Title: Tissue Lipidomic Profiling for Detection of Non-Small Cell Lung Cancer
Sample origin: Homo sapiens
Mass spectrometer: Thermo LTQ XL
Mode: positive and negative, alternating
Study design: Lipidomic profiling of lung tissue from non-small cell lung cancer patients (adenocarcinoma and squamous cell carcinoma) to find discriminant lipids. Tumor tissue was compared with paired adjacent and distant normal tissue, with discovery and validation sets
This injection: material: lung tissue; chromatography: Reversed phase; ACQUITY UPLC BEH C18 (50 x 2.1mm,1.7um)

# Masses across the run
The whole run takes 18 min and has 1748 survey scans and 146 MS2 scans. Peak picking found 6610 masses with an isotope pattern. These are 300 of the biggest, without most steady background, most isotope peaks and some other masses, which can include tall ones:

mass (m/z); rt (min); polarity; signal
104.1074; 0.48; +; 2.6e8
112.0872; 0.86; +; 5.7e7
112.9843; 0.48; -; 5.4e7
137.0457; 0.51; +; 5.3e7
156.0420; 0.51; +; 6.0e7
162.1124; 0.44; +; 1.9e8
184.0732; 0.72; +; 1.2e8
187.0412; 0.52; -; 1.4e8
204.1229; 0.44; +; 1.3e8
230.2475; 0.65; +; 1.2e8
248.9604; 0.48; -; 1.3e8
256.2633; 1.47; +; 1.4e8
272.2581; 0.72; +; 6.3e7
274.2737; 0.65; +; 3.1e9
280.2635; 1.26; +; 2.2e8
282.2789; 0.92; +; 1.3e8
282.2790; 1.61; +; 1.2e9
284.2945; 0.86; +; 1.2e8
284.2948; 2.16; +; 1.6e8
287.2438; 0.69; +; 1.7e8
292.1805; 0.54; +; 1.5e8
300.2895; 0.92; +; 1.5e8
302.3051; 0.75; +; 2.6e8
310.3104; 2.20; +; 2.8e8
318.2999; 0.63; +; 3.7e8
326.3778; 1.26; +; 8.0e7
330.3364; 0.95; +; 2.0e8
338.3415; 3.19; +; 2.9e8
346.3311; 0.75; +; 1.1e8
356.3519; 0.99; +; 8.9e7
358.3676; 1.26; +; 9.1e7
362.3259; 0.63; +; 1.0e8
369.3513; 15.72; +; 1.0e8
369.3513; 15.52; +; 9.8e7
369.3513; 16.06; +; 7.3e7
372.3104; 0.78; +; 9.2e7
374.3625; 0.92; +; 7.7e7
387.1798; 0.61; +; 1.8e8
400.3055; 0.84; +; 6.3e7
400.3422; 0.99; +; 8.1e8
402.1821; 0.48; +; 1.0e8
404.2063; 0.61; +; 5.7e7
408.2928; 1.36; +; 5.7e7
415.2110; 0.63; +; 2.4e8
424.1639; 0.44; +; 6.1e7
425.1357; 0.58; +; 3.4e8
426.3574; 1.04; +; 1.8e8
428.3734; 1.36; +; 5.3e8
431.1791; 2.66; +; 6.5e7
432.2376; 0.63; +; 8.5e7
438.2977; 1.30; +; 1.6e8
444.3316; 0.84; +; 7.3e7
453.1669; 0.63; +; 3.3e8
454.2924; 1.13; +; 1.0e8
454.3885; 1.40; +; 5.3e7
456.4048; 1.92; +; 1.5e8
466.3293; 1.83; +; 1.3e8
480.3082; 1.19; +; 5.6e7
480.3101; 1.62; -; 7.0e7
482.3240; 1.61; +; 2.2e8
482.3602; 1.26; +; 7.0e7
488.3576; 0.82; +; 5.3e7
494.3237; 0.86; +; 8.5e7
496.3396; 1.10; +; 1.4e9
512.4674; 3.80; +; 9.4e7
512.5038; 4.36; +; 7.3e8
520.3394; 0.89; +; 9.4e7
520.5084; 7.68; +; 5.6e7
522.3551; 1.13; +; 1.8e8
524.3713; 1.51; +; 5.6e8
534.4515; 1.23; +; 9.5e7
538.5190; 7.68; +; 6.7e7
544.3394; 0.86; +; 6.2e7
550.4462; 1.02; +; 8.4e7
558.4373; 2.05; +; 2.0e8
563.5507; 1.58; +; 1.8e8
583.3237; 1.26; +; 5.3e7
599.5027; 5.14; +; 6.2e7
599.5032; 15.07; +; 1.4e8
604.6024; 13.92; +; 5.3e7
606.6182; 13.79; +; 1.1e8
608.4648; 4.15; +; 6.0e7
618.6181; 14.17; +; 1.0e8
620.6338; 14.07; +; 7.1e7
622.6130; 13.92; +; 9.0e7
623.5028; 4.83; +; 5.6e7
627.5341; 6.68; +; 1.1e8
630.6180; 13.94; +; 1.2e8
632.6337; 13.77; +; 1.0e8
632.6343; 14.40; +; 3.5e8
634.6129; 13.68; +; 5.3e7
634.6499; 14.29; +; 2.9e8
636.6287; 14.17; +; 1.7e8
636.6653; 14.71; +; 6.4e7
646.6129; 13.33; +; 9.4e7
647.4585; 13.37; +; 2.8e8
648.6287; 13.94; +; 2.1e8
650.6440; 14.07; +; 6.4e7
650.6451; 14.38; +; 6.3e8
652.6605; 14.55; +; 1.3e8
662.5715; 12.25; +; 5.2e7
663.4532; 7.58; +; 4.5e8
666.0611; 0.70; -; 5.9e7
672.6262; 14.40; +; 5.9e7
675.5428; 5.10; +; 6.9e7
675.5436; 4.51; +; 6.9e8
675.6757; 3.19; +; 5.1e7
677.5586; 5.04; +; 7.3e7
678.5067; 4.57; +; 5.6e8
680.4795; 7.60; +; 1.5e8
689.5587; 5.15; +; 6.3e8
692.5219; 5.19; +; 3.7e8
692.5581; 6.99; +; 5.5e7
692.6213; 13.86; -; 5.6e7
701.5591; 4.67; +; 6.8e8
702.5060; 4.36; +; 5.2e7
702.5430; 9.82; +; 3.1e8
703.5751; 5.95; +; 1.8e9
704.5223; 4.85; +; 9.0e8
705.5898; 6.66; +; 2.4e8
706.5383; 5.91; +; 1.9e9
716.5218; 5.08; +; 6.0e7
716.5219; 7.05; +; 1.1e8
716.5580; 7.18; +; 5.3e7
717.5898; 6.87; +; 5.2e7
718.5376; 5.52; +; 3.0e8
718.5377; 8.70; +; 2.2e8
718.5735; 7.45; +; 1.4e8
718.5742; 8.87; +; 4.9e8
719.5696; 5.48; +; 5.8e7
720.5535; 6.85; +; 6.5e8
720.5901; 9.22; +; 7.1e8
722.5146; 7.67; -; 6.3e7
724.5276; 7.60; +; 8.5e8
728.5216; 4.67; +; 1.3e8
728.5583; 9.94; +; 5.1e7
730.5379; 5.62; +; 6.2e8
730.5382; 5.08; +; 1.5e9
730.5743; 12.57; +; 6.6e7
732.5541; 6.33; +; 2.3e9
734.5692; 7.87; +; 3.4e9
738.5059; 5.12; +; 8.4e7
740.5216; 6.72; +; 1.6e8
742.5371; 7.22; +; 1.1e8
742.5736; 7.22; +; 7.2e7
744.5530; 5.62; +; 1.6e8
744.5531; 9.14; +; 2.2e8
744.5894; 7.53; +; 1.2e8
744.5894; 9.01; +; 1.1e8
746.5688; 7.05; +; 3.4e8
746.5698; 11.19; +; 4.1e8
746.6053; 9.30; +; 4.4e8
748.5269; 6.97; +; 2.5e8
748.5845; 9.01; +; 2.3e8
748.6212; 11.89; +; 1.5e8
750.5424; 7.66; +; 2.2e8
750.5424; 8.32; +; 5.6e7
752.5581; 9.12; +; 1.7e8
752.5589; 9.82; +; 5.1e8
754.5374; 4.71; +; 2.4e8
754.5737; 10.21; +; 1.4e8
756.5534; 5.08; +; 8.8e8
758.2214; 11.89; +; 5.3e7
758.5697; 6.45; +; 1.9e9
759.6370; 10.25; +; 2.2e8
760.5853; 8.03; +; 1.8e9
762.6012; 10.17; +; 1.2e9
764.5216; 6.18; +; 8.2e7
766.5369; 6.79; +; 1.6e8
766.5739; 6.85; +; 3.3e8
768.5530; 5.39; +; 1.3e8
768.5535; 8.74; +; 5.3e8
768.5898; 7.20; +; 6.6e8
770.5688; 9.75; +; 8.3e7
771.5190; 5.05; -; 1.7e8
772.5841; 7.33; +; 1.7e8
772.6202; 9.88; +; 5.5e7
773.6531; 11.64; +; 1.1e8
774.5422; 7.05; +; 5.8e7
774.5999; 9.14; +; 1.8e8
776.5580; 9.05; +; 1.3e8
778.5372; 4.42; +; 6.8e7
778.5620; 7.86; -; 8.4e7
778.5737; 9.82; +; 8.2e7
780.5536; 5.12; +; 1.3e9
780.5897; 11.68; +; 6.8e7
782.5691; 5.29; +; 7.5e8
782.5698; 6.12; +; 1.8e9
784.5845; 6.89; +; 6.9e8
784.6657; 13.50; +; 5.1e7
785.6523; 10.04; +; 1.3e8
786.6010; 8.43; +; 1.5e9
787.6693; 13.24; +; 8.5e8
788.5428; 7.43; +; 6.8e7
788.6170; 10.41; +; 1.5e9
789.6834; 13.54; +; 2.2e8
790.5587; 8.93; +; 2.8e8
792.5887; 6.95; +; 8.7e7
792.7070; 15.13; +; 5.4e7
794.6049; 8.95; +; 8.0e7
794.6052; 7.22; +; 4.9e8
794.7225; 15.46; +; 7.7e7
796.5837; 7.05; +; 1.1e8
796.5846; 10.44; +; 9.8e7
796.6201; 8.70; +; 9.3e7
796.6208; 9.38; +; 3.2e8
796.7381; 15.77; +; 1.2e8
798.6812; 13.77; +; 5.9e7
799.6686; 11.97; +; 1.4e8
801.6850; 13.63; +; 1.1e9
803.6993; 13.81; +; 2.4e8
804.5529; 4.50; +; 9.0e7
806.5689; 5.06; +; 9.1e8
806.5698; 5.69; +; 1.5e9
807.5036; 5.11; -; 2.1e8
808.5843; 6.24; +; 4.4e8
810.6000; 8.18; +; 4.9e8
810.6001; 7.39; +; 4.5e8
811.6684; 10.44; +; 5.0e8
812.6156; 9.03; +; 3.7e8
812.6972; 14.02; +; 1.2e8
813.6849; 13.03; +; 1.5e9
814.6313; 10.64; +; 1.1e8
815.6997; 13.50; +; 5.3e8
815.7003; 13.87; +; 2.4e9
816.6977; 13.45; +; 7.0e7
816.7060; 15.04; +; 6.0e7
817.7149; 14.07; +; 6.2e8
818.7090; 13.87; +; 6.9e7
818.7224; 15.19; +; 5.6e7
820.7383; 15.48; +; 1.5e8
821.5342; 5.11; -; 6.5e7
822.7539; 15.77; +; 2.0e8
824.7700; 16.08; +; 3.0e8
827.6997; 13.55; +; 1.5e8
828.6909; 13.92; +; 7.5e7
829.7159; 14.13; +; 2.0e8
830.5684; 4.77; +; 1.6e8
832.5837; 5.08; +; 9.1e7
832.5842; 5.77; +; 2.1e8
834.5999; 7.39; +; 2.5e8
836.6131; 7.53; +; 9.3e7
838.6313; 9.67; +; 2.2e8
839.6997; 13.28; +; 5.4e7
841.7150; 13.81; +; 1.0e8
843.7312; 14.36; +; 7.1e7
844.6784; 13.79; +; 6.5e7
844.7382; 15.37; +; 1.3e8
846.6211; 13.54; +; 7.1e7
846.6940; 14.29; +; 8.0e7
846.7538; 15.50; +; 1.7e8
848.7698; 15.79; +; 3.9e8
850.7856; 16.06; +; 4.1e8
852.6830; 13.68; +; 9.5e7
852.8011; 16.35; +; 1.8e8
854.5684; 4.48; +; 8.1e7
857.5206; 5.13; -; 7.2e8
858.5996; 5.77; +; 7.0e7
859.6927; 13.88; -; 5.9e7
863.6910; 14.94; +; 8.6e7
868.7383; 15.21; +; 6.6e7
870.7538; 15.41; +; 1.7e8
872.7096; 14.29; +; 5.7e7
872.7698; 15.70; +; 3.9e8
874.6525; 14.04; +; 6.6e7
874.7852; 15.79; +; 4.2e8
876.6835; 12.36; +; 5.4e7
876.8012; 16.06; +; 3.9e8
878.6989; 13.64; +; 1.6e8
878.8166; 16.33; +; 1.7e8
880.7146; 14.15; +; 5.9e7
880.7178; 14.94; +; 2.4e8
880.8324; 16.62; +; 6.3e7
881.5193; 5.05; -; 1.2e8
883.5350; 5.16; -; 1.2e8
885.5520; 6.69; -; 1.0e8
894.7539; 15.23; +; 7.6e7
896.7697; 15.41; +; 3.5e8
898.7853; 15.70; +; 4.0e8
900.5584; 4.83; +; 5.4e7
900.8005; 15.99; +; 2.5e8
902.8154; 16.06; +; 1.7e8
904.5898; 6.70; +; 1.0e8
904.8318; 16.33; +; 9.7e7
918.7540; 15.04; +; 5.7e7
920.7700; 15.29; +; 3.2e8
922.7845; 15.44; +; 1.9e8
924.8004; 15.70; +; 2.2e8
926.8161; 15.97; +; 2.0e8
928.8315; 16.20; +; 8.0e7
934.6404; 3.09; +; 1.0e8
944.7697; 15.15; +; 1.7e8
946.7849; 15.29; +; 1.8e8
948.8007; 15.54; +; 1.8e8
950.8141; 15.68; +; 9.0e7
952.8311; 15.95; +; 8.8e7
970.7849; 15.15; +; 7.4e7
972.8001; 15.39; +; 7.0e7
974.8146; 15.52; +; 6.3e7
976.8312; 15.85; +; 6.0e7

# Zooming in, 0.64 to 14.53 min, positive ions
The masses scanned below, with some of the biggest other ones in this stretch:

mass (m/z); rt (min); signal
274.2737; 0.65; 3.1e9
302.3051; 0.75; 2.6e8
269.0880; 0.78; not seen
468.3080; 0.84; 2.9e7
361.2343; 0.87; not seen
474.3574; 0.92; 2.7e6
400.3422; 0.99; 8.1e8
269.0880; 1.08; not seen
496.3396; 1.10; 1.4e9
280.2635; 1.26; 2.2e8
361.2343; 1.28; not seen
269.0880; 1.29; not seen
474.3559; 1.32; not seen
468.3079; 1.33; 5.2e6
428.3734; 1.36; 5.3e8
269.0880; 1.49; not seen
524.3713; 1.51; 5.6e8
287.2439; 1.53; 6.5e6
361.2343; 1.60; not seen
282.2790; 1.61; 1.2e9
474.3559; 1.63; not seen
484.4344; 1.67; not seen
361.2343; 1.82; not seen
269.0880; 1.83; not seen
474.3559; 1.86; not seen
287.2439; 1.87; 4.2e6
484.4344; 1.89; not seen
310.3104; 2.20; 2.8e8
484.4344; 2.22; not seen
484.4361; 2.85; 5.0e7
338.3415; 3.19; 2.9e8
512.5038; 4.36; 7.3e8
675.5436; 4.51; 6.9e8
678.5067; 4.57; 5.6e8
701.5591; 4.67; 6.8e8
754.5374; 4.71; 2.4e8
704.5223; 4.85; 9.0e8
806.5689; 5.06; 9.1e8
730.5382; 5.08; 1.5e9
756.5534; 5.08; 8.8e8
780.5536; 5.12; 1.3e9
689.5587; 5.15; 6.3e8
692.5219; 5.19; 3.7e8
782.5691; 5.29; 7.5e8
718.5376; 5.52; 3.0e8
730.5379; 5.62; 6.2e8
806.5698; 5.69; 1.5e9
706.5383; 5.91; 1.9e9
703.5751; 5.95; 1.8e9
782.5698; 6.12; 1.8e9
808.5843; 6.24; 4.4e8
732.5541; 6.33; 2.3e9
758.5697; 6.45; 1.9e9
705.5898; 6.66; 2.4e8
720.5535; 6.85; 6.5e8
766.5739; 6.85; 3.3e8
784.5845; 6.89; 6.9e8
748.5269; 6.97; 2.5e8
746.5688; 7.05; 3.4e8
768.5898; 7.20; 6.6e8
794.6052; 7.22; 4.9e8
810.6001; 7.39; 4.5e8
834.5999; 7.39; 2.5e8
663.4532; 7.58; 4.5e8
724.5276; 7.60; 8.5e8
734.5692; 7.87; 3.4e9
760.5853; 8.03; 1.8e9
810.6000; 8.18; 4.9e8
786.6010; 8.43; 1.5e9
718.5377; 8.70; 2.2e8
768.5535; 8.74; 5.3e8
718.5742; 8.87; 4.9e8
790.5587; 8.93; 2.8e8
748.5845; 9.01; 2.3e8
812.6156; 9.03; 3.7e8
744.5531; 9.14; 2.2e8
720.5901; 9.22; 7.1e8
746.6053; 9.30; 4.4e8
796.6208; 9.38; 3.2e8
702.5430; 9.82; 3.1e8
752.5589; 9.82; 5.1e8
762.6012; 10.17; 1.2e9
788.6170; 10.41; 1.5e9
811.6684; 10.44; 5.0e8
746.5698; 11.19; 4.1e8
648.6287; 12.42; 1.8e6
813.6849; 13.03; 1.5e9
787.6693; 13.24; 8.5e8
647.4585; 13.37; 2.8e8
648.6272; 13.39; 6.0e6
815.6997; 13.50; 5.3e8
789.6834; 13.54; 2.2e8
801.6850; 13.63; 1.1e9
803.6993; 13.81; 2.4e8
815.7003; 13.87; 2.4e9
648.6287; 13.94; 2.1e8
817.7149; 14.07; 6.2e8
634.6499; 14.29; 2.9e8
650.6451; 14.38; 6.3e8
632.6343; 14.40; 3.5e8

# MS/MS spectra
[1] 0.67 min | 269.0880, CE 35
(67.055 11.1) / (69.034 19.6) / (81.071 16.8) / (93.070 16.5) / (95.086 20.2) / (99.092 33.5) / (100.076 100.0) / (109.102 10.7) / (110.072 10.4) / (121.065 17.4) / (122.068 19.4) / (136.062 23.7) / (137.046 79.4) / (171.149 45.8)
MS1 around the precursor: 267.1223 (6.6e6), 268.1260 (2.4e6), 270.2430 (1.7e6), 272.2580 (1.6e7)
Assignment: Precursor loses C5H8O4 to 137.046. Small ions: 137.046 C5H5N4O+, 121.065 C8H9O+, 100.076 C5H10NO+, 99.092 C5H11N2+. No confident formula. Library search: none.

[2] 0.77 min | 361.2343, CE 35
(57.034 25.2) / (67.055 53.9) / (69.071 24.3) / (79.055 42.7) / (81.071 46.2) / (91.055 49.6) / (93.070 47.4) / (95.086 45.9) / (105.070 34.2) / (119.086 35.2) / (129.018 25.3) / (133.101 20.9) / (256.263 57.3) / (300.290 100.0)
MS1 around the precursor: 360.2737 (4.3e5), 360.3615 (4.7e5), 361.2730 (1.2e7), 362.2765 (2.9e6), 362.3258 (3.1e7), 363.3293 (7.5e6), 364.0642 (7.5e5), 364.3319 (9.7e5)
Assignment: Likely formula C20H34O4 ([M+Na]+, ion C20H34NaO4+).
Peaks:
  57.034 = C3H5O+
  67.055 = C5H7+
  69.071 = C5H9+
  79.055 = C6H7+
  81.071 = C6H9+
  91.055 = C7H7+
  93.070 = C7H9+
  95.086 = C7H11+
  105.070 = C8H9+
  119.086 = C9H11+
  129.018 = C5H5O4+
  133.101 = C10H13+

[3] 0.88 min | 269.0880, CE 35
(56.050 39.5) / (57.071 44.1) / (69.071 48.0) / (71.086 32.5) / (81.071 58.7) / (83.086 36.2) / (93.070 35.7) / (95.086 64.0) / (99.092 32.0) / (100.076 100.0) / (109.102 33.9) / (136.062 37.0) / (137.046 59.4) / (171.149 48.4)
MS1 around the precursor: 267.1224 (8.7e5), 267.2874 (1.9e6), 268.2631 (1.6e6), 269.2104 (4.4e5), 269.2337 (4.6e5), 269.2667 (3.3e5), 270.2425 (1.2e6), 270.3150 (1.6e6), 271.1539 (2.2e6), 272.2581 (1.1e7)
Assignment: Precursor loses C5H8O4 to 137.046. Small ions: 100.076 C5H10NO+, 99.092 C5H11N2+. Formula candidates: C10H13N4O5+, score 0.14. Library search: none.

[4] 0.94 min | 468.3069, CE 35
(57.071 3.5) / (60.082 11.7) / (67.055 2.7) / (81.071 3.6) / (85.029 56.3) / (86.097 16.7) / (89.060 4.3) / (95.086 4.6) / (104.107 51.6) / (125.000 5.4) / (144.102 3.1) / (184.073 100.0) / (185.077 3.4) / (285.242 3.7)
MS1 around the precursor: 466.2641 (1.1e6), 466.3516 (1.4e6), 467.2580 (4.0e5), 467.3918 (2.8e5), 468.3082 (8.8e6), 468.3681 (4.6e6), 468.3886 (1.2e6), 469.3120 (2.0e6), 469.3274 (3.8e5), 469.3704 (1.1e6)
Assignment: LPC 14:0, C22H46NO7P, [M+H]+; lysophosphatidylcholine by its class-specific fragments.
Peaks:
  60.082 = C3H10N+
  85.029 = C4H5O2+
  86.097 = C5H12N+
  89.060 = C4H9O2+
  95.086 = C7H11+
  104.107 = C5H14NO+
  125.000 = C2H6O4P+
  184.073 = C5H15NO4P+

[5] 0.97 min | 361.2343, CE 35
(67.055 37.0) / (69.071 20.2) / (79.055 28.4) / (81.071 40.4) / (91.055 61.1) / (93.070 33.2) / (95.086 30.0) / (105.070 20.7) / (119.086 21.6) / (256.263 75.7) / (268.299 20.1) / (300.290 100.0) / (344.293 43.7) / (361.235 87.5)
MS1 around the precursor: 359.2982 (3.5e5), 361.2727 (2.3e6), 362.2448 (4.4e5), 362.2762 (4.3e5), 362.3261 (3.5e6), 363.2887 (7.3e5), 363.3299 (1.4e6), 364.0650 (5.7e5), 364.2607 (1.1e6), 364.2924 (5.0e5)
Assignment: Likely formula C20H34O4 ([M+Na]+, ion C20H34NaO4+).
Peaks:
  67.055 = C5H7+
  69.071 = C5H9+
  79.055 = C6H7+
  81.071 = C6H9+
  91.055 = C7H7+
  93.070 = C7H9+
  95.086 = C7H11+
  105.070 = C8H9+
  119.086 = C9H11+
  361.235 = C20H34NaO4+ precursor

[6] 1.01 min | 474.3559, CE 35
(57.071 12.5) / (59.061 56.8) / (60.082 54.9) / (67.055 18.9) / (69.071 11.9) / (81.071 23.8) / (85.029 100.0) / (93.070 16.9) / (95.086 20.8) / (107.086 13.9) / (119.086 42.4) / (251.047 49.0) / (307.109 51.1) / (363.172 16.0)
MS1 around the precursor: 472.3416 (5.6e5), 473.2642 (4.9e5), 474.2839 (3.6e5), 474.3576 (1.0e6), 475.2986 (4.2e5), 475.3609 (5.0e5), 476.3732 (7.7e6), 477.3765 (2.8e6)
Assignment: Small ions: 119.086 C9H11+, 107.086 C8H11+, 95.086 C7H11+, 93.070 C7H9+. No confident formula. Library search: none.

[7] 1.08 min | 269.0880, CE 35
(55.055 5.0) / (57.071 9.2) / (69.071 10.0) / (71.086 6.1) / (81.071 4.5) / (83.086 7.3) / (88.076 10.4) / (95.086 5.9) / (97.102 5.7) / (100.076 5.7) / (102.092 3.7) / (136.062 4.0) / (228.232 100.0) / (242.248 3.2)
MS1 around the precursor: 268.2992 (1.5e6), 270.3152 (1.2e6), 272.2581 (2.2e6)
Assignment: Ion formula probably C10H13N4O5+. This spectrum alone may not be enough to confirm it.

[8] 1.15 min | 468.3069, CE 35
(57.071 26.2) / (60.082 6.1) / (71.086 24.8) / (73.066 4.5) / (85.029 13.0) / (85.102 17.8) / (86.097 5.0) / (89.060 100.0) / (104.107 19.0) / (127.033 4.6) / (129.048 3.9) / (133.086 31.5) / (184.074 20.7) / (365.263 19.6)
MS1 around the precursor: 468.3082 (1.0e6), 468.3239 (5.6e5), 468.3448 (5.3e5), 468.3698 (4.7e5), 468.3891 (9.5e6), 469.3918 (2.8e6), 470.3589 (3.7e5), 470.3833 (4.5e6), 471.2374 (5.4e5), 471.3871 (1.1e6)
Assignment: Small ions: 133.086 C6H13O3+, 104.107 C5H14NO+. Commonly read as 133.086 (polyethylene glycol unit), 104.107 (choline), though other structures fit. No confident formula. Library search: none. The spectrum may be mixed.

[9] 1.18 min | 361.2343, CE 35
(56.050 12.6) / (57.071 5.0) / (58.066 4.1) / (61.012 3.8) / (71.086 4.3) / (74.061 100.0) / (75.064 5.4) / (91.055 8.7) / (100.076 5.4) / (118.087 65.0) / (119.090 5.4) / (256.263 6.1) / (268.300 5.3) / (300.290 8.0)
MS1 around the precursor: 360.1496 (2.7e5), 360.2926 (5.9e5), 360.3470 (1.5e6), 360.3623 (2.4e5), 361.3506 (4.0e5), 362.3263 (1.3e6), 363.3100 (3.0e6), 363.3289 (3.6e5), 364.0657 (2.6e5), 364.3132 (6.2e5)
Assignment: Ion formula probably C20H34NaO4+. This spectrum alone may not be enough to confirm it. Much of the strong signal is not assigned to this ion.

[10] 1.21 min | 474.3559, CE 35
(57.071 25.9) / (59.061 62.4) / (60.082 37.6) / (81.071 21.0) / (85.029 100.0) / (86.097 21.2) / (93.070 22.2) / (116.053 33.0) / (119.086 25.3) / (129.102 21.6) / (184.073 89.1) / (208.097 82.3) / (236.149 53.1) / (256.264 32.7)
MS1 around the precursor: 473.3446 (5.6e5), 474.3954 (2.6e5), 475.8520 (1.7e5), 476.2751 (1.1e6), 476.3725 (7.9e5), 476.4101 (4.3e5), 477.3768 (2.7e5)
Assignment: Small ions: 129.102 C6H13N2O+, 119.086 C9H11+, 93.070 C7H9+, 86.097 C5H12N+. No confident formula. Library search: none.

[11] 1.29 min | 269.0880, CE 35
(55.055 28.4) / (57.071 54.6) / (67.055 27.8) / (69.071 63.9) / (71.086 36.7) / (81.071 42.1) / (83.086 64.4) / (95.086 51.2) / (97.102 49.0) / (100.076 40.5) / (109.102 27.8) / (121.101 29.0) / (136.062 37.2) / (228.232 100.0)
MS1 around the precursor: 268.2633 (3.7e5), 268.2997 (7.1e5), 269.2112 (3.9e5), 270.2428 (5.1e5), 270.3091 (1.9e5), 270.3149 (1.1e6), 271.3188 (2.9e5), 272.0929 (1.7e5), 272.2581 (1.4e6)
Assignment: Ion formula probably C10H13N4O5+. This spectrum alone may not be enough to confirm it.
Peaks:
  67.055 = C5H7+
  69.071 = C5H9+
  81.071 = C6H9+ loss of C4H4N4O5
  83.086 = C6H11+ loss of C4H2N4O5
  95.086 = C7H11+ loss of C3H2N4O5
  97.102 = C7H13+ loss of C3N4O5
  100.076 = C5H10NO+ loss of C5H3N3O4
  109.102 = C8H13+ loss of C2N4O5

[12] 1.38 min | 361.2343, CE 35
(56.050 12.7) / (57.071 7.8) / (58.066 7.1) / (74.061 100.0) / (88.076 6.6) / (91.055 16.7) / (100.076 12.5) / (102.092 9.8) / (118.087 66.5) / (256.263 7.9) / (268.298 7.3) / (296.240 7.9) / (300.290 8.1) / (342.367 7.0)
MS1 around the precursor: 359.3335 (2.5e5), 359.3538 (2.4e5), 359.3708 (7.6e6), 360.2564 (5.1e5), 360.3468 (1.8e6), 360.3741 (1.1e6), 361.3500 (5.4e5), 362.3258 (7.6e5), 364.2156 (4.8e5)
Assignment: Small ions: 118.087 C5H12NO2+, 102.092 C5H12NO+, 100.076 C5H10NO+, 91.055 C7H7+. Commonly read as 91.055 (benzyl or tropylium), though other structures fit. No confident formula. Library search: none.

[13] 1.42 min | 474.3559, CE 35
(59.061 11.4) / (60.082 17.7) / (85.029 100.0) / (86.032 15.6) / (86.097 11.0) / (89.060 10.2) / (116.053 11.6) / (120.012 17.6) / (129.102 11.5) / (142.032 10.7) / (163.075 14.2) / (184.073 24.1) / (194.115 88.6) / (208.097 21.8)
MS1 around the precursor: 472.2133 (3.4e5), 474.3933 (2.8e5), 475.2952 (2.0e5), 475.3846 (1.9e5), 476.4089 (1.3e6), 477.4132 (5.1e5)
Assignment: Small ions: 129.102 C6H13N2O+, 89.060 C4H9O2+. No confident formula. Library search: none.

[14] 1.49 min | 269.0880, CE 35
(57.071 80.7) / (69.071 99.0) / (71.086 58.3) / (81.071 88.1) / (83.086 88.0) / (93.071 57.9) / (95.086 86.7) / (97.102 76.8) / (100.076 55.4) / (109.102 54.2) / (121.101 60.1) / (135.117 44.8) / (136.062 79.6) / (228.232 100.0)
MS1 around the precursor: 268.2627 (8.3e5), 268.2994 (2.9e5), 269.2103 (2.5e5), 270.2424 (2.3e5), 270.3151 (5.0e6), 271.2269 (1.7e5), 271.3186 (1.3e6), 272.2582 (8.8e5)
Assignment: Small ions: 136.062 C5H6N5+, 121.101 C9H13+, 100.076 C5H10NO+. Commonly read as 136.062 (protonated adenine), though other structures fit. No confident formula. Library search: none.

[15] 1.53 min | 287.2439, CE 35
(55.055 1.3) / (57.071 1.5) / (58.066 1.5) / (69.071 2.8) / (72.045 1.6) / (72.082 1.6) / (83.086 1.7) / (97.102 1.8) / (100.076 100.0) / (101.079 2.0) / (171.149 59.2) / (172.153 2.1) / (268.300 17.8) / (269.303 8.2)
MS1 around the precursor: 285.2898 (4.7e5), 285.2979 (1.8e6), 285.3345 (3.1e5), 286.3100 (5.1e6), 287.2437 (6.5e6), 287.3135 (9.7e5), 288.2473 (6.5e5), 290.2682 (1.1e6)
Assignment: Small ions: 171.149 C9H19N2O+, 100.076 C5H10NO+. Formula candidates: C14H31N4O2+, score 0.37. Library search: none.

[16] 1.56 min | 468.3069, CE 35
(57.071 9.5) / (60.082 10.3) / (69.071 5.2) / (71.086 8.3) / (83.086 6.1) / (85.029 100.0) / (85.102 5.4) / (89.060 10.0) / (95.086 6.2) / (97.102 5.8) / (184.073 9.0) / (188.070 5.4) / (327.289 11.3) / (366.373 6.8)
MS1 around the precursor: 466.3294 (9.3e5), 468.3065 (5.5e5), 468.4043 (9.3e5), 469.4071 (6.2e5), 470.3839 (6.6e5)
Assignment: Small ions: 97.102 C7H13+, 95.086 C7H11+. No confident formula. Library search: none. The spectrum may be mixed.

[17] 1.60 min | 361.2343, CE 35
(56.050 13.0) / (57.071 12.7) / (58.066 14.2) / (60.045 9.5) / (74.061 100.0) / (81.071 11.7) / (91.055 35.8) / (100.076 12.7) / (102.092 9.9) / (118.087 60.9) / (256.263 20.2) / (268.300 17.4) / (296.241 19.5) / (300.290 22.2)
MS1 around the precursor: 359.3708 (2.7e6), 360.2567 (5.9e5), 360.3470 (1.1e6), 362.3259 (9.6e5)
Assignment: Small ions: 118.087 C5H12NO2+, 102.092 C5H12NO+, 100.076 C5H10NO+, 91.055 C7H7+. Commonly read as 91.055 (benzyl or tropylium), though other structures fit. No confident formula. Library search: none.

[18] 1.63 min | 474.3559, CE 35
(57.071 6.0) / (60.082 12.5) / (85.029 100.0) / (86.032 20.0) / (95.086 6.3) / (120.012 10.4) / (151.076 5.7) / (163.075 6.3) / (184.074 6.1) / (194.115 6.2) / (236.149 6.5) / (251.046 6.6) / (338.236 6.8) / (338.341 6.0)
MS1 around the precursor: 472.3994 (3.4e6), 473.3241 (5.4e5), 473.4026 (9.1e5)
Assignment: Small ions: 151.076 C9H11O2+, 95.086 C7H11+. No confident formula. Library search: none.

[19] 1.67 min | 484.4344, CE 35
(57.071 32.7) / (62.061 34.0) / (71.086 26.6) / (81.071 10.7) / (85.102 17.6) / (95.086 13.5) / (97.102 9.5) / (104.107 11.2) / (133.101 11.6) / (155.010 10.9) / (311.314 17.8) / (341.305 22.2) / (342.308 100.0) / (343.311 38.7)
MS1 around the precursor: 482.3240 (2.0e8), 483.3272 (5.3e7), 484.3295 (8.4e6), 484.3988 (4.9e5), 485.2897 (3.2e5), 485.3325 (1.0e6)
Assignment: Small ions: 133.101 C10H13+, 104.107 C5H14NO+, 97.102 C7H13+, 95.086 C7H11+. No confident formula. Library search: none.

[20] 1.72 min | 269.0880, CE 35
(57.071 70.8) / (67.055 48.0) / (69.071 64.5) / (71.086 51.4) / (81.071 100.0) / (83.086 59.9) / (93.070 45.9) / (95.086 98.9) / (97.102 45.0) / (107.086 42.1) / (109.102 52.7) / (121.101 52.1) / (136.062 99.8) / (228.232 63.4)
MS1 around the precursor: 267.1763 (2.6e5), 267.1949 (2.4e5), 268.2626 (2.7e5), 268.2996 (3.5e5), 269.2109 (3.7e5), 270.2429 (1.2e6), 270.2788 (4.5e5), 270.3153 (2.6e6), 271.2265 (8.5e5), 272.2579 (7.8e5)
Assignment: Small ions: 136.062 C5H6N5+, 121.101 C9H13+. Commonly read as 136.062 (protonated adenine), though other structures fit. No confident formula. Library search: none.

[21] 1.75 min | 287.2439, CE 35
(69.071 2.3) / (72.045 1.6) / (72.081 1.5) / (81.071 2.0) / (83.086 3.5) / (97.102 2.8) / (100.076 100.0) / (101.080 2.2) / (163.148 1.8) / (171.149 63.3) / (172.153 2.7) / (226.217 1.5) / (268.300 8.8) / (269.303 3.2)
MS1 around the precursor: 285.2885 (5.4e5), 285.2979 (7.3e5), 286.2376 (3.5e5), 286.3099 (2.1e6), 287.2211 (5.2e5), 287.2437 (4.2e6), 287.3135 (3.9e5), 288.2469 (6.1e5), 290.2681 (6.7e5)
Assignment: [M+H]+ of C14H30N4O2, probably N1,N12-Diacetylspermine, CC(=O)NCCCNCCCCNCCCNC(C)=O. Likely class: Carboximidic acids and derivatives.
Structure candidates for C14H30N4O2 [M+H]+, most likely first:
  N1,N12-Diacetylspermine, CC(=O)NCCCNCCCCNCCCNC(C)=O (0.72)
  other (0.28)
Peaks:
  100.076 = C5H10NO+ loss of C9H21N3O
  171.149 = C9H19N2O+ loss of C5H12N2O

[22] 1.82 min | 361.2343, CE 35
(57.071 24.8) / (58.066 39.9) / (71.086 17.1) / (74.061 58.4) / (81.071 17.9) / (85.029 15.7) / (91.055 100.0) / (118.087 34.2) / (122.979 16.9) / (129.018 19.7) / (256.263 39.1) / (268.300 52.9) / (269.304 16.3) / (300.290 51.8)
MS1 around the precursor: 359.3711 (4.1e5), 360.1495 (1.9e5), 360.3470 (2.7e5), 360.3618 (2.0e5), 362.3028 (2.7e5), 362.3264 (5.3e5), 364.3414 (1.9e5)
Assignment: Small ions: 129.018 C5H5O4+, 118.087 C5H12NO2+, 91.055 C7H7+. Commonly read as 91.055 (benzyl or tropylium), though other structures fit. No confident formula. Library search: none.

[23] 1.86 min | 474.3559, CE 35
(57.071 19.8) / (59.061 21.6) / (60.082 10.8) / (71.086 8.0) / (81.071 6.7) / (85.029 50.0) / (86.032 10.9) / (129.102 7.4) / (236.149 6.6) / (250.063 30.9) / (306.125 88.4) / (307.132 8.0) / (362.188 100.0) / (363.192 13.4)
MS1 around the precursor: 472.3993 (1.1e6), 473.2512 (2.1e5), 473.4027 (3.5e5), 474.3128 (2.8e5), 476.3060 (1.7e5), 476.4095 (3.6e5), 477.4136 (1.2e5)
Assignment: Small ions: 129.102 C6H13N2O+, 81.071 C6H9+. No confident formula. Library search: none.

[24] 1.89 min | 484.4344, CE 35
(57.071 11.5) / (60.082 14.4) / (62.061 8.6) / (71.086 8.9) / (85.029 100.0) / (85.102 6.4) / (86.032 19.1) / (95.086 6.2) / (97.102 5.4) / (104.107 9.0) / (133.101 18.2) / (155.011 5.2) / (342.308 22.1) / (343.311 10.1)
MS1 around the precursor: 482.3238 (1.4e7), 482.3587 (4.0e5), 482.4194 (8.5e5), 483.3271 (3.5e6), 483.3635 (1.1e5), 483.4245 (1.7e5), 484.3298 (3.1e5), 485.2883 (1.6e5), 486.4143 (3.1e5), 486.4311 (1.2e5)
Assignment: Ion formula probably C29H58NO4+. A better scan would help confirm this.
Peaks:
  60.082 = C3H10N+
  62.061 = C2H8NO+
  71.086 = C5H11+
  85.029 = C4H5O2+
  85.102 = C6H13+
  95.086 = C7H11+
  97.102 = C7H13+
  104.107 = C5H14NO+
  133.101 = C10H13+

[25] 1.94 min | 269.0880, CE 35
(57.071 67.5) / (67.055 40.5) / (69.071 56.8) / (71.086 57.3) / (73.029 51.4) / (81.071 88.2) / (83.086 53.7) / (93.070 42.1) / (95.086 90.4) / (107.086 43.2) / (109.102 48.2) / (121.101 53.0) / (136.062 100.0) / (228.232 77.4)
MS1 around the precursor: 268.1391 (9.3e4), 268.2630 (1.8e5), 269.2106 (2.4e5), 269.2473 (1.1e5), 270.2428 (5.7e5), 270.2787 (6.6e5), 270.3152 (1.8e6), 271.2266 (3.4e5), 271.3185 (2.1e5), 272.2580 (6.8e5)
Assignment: Small ions: 136.062 C5H6N5+, 121.101 C9H13+. Commonly read as 136.062 (protonated adenine), though other structures fit. No confident formula. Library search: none.

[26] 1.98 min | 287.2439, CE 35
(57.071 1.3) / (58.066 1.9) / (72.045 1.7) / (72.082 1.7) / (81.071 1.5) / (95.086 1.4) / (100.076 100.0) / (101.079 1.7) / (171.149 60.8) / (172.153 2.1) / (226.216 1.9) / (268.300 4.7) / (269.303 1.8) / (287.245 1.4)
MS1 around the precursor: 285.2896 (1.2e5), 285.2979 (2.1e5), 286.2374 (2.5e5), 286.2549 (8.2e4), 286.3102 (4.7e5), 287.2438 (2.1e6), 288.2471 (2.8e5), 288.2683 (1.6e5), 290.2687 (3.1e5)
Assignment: [M+H]+ of C14H30N4O2; best candidate, uncertain: N1,N12-Diacetylspermine, CC(=O)NCCCNCCCCNCCCNC(C)=O.
Structure candidates for C14H30N4O2 [M+H]+, most likely first:
  N1,N12-Diacetylspermine, CC(=O)NCCCNCCCCNCCCNC(C)=O (0.65)
  other (0.35)
Peaks:
  100.076 = C5H10NO+ loss of C9H21N3O
  171.149 = C9H19N2O+ loss of C5H12N2O
  287.245 = C14H31N4O2+ precursor

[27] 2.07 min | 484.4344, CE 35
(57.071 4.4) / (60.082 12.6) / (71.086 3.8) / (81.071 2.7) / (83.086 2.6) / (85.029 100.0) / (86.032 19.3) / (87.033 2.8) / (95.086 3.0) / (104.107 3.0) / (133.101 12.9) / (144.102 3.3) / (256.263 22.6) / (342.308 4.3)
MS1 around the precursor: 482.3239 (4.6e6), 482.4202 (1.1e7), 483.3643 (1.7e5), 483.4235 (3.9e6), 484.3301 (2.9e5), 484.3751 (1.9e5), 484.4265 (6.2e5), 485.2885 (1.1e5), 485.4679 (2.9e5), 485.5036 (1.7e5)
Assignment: Composition C29H58NO4+; not identified further. Likely class: Fatty Acyls.
Peaks:
  60.082 = C3H10N+
  85.029 = C4H5O2+
  133.101 = C10H13+
  256.263 = C16H34NO+

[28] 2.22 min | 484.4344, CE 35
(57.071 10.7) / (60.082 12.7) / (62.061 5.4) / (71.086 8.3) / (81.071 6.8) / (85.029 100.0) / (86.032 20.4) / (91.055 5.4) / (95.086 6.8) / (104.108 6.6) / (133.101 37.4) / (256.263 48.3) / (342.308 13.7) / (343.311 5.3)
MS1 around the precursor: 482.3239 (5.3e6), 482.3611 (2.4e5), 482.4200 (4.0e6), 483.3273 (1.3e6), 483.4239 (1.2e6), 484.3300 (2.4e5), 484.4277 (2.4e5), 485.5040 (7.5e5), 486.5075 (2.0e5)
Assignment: Small ions: 133.101 C10H13+, 104.108 C5H14NO+, 95.086 C7H11+, 91.055 C7H7+. No confident formula. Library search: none.

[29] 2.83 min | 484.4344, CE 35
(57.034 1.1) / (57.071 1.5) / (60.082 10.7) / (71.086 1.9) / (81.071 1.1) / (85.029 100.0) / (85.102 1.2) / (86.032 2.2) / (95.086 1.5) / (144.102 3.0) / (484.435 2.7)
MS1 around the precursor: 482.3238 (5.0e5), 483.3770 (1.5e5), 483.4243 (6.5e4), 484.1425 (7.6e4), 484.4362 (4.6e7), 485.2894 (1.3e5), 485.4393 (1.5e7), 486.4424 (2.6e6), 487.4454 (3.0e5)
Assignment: CAR 22:0, C29H57NO4, [M+H]+; acylcarnitine by its class-specific fragments. The spectrum gives chain length, not branching or attachment site.
Peaks:
  60.082 = C3H10N+
  85.029 = C4H5O2+
  484.435 = C29H58NO4+ precursor

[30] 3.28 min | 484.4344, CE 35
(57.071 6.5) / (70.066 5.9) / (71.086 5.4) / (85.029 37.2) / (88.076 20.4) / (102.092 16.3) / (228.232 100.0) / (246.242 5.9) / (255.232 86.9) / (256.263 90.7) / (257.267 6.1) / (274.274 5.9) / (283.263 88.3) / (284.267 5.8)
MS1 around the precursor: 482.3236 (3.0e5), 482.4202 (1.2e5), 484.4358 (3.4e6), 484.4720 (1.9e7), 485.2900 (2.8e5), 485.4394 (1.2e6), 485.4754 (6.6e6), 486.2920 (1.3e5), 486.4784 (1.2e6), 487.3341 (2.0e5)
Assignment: Formula candidates: C29H58NO4+, score 1.00. If C29H58NO4+: peaks explained: 283.263 C18H35O2+, 274.274 C16H36NO2+, 256.263 C16H34NO+, 255.232 C16H31O2+, 246.242 C14H32NO2+, 228.232 C14H30NO+, 102.092 C5H12NO+, 88.076 C4H10NO+, 85.029 C4H5O2+, 71.086 C5H11+, 70.066 C4H8N+. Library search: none. The spectrum may be mixed.

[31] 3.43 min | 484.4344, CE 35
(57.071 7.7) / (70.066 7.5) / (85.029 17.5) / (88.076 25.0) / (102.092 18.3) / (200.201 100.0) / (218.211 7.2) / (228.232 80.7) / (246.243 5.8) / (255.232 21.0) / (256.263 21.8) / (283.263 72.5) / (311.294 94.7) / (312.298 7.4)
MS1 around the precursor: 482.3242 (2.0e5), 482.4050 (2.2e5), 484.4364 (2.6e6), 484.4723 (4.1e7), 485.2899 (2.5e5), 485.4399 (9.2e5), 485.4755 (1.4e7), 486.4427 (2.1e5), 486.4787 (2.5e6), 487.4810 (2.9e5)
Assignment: Ion formula probably C29H58NO4+. The spectrum may be mixed.
Peaks:
  70.066 = C4H8N+
  85.029 = C4H5O2+
  88.076 = C4H10NO+
  102.092 = C5H12NO+
  200.201 = C12H26NO+
  218.211 = C12H28NO2+
  228.232 = C14H30NO+
  246.243 = C14H32NO2+
  255.232 = C16H31O2+
  256.263 = C16H34NO+
  283.263 = C18H35O2+
  311.294 = C20H39O2+ loss of C9H19NO2

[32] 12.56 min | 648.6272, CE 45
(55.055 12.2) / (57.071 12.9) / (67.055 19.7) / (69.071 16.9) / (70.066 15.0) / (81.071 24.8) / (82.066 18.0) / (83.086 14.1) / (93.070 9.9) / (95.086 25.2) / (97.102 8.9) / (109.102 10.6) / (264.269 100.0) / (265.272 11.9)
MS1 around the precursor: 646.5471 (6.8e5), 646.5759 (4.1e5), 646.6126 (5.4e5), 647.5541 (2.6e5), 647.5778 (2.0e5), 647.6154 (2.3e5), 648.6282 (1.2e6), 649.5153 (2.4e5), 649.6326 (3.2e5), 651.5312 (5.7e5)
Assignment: Level 3: Cer 18:1;O2/24:1 | C42H81NO3 | [M+H]+.
Peaks:
  67.055 = C5H7+
  69.071 = C5H9+
  70.066 = C4H8N+
  81.071 = C6H9+
  82.066 = C5H8N+
  83.086 = C6H11+
  93.070 = C7H9+
  95.086 = C7H11+
  97.102 = C7H13+
  109.102 = C8H13+
  264.269 = C18H34N+

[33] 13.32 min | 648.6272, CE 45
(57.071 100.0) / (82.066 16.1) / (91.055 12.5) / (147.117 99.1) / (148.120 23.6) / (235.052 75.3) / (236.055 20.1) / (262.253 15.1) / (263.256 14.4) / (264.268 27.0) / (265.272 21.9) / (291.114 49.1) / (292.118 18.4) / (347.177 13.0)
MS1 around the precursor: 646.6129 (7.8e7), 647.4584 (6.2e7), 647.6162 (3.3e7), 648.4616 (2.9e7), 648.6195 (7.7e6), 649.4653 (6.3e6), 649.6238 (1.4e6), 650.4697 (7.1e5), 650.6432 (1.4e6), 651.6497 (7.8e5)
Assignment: Small ions: 147.117 C11H15+, 91.055 C7H7+. No confident formula. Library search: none.

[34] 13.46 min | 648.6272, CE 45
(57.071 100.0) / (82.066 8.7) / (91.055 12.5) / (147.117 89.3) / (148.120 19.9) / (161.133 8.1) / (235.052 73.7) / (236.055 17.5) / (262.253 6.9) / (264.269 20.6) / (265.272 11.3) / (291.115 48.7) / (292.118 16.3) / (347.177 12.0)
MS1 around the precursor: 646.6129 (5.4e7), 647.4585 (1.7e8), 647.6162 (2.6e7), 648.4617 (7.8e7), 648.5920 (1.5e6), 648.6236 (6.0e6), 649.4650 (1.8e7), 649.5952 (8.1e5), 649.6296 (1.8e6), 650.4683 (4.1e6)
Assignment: Small ions: 161.133 C12H17+, 147.117 C11H15+. No confident formula. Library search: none. The spectrum may be mixed.

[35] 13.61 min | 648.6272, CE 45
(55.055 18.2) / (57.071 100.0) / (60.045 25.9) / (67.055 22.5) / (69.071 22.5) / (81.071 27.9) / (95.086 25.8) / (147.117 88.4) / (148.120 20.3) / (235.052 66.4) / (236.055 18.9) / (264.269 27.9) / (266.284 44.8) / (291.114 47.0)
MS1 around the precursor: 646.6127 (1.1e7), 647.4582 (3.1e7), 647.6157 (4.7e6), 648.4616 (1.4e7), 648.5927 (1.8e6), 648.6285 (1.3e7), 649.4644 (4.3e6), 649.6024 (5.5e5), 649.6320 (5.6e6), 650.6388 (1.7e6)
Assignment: Small ions: 147.117 C11H15+, 95.086 C7H11+. No confident formula. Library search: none. The spectrum may be mixed.

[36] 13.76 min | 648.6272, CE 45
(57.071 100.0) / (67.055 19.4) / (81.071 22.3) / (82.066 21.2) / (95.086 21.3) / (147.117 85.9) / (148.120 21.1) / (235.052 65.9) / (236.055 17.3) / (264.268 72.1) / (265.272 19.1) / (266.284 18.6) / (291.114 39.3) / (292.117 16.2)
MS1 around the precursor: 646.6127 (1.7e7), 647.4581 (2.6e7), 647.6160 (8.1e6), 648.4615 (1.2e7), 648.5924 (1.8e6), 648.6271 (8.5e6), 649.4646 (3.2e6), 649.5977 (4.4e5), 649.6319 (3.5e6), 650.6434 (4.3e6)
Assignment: Composition C42H82NO3+; not identified further. Likely class: Sphingolipids. A better scan would help confirm this. The spectrum may be mixed.
Peaks:
  67.055 = C5H7+
  81.071 = C6H9+
  82.066 = C5H8N+
  95.086 = C7H11+
  147.117 = C11H15+
  264.268 = C18H34N+
  266.284 = C18H36N+

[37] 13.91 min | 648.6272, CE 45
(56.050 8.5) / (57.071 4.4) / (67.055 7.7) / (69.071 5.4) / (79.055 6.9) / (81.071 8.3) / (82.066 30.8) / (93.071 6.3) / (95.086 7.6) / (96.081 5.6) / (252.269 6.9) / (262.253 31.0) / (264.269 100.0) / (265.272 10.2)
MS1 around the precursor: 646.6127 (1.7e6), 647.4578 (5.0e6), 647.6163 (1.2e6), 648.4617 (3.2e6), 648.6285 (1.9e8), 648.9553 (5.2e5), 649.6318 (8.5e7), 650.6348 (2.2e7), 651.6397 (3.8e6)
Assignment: [M+H]+ of Cer 42:2;O2, C42H81NO3 (rule-based lipid annotation).
Peaks:
  69.071 = C5H9+
  79.055 = C6H7+
  81.071 = C6H9+
  82.066 = C5H8N+
  93.071 = C7H9+
  95.086 = C7H11+
  96.081 = C6H10N+
  252.269 = C17H34N+
  262.253 = C18H32N+
  264.269 = C18H34N+

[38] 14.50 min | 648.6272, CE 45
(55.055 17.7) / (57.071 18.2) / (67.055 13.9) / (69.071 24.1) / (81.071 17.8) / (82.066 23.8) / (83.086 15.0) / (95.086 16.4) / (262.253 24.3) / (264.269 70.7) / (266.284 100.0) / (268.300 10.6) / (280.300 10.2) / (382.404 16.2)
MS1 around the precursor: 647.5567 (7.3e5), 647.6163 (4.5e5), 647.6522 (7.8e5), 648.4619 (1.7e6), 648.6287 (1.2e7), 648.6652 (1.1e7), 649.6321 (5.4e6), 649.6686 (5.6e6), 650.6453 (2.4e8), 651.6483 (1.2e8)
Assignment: Likely formula C42H81NO3 ([M+H]+, ion C42H82NO3+). Likely class: Sphingolipids. The spectrum may be mixed.
Peaks:
  67.055 = C5H7+
  69.071 = C5H9+
  81.071 = C6H9+
  82.066 = C5H8N+
  83.086 = C6H11+
  95.086 = C7H11+
  262.253 = C18H32N+
  264.269 = C18H34N+
  266.284 = C18H36N+
  268.300 = C18H38N+
  280.300 = C19H38N+
  382.404 = C25H52NO+

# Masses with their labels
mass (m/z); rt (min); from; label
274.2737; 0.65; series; probably a PEG-type polymer or detergent, one of a series with steps of C2H4O
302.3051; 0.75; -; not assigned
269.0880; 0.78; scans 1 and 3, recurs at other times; not assigned (perhaps background, or a peak's tail)
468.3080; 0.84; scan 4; LPC 14:0, C22H46NO7P [M+H]+
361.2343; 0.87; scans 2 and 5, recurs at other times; probably C20H34O4 [M+Na]+ (not in the survey scan, so doubtful) (perhaps background, or a peak's tail)
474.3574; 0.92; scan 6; not assigned
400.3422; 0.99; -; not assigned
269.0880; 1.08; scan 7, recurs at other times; tentatively C10H13N4O5+ (not in the survey scan, so doubtful) (perhaps background, or a peak's tail)
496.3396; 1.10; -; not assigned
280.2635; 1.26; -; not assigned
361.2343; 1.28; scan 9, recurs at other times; tentatively C20H34NaO4+ (the spectrum may be mixed) (not in the survey scan, so doubtful) (perhaps background, or a peak's tail)
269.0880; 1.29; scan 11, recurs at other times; tentatively C10H13N4O5+ (not in the survey scan, so doubtful) (perhaps background, or a peak's tail)
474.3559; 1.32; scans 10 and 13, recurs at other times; not assigned (perhaps background, or a peak's tail)
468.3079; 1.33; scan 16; not assigned
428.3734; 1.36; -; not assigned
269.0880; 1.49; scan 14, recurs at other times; not assigned (perhaps background, or a peak's tail)
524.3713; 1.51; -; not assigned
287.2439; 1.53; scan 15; not assigned
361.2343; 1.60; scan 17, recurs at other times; not assigned (perhaps background, or a peak's tail)
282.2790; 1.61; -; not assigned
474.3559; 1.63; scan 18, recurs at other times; not assigned (perhaps background, or a peak's tail)
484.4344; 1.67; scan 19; not assigned
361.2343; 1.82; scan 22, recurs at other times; not assigned (perhaps background, or a peak's tail)
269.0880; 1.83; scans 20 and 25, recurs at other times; not assigned (perhaps background, or a peak's tail)
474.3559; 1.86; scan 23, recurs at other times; not assigned (perhaps background, or a peak's tail)
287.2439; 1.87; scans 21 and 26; likely N1,N12-Diacetylspermine, C14H30N4O2 [M+H]+
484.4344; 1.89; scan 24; tentatively C29H58NO4+ (not in the survey scan, so doubtful)
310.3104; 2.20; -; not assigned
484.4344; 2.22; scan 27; C29H58NO4+ (not in the survey scan, so doubtful)
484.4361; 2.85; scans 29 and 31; CAR 22:0, C29H57NO4 [M+H]+
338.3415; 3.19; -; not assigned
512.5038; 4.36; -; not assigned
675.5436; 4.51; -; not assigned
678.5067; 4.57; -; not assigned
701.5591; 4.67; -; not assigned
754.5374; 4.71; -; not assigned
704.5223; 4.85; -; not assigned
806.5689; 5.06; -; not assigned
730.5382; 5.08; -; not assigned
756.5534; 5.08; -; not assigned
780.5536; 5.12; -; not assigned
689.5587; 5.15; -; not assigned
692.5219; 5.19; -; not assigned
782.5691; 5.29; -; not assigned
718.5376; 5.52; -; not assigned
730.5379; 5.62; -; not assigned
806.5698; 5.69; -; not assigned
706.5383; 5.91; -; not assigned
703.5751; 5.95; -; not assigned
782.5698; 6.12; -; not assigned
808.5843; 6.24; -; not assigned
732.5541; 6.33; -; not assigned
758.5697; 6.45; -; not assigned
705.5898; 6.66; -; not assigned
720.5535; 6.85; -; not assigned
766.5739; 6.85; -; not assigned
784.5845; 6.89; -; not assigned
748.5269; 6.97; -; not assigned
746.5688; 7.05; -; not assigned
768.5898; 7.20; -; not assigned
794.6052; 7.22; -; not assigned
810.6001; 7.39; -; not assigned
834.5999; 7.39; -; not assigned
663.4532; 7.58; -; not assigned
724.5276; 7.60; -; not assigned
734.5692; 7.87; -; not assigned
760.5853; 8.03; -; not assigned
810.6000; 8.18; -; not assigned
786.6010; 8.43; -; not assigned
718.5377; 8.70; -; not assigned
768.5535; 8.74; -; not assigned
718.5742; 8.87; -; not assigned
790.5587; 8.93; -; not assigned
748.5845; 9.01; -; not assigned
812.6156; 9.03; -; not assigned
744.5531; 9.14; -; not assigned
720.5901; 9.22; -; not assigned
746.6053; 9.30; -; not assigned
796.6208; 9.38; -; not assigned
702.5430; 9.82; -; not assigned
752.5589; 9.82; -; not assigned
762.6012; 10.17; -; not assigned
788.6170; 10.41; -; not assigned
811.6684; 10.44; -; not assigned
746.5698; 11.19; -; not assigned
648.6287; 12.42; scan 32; Cer 18:1;O2/24:1, C42H81NO3 [M+H]+
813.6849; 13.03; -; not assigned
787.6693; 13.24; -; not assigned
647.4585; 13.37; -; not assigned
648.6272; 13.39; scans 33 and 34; not assigned
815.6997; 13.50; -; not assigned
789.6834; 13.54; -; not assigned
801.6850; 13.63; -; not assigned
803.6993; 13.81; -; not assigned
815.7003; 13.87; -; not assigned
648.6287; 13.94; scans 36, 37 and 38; Cer 42:2;O2, C42H81NO3 [M+H]+
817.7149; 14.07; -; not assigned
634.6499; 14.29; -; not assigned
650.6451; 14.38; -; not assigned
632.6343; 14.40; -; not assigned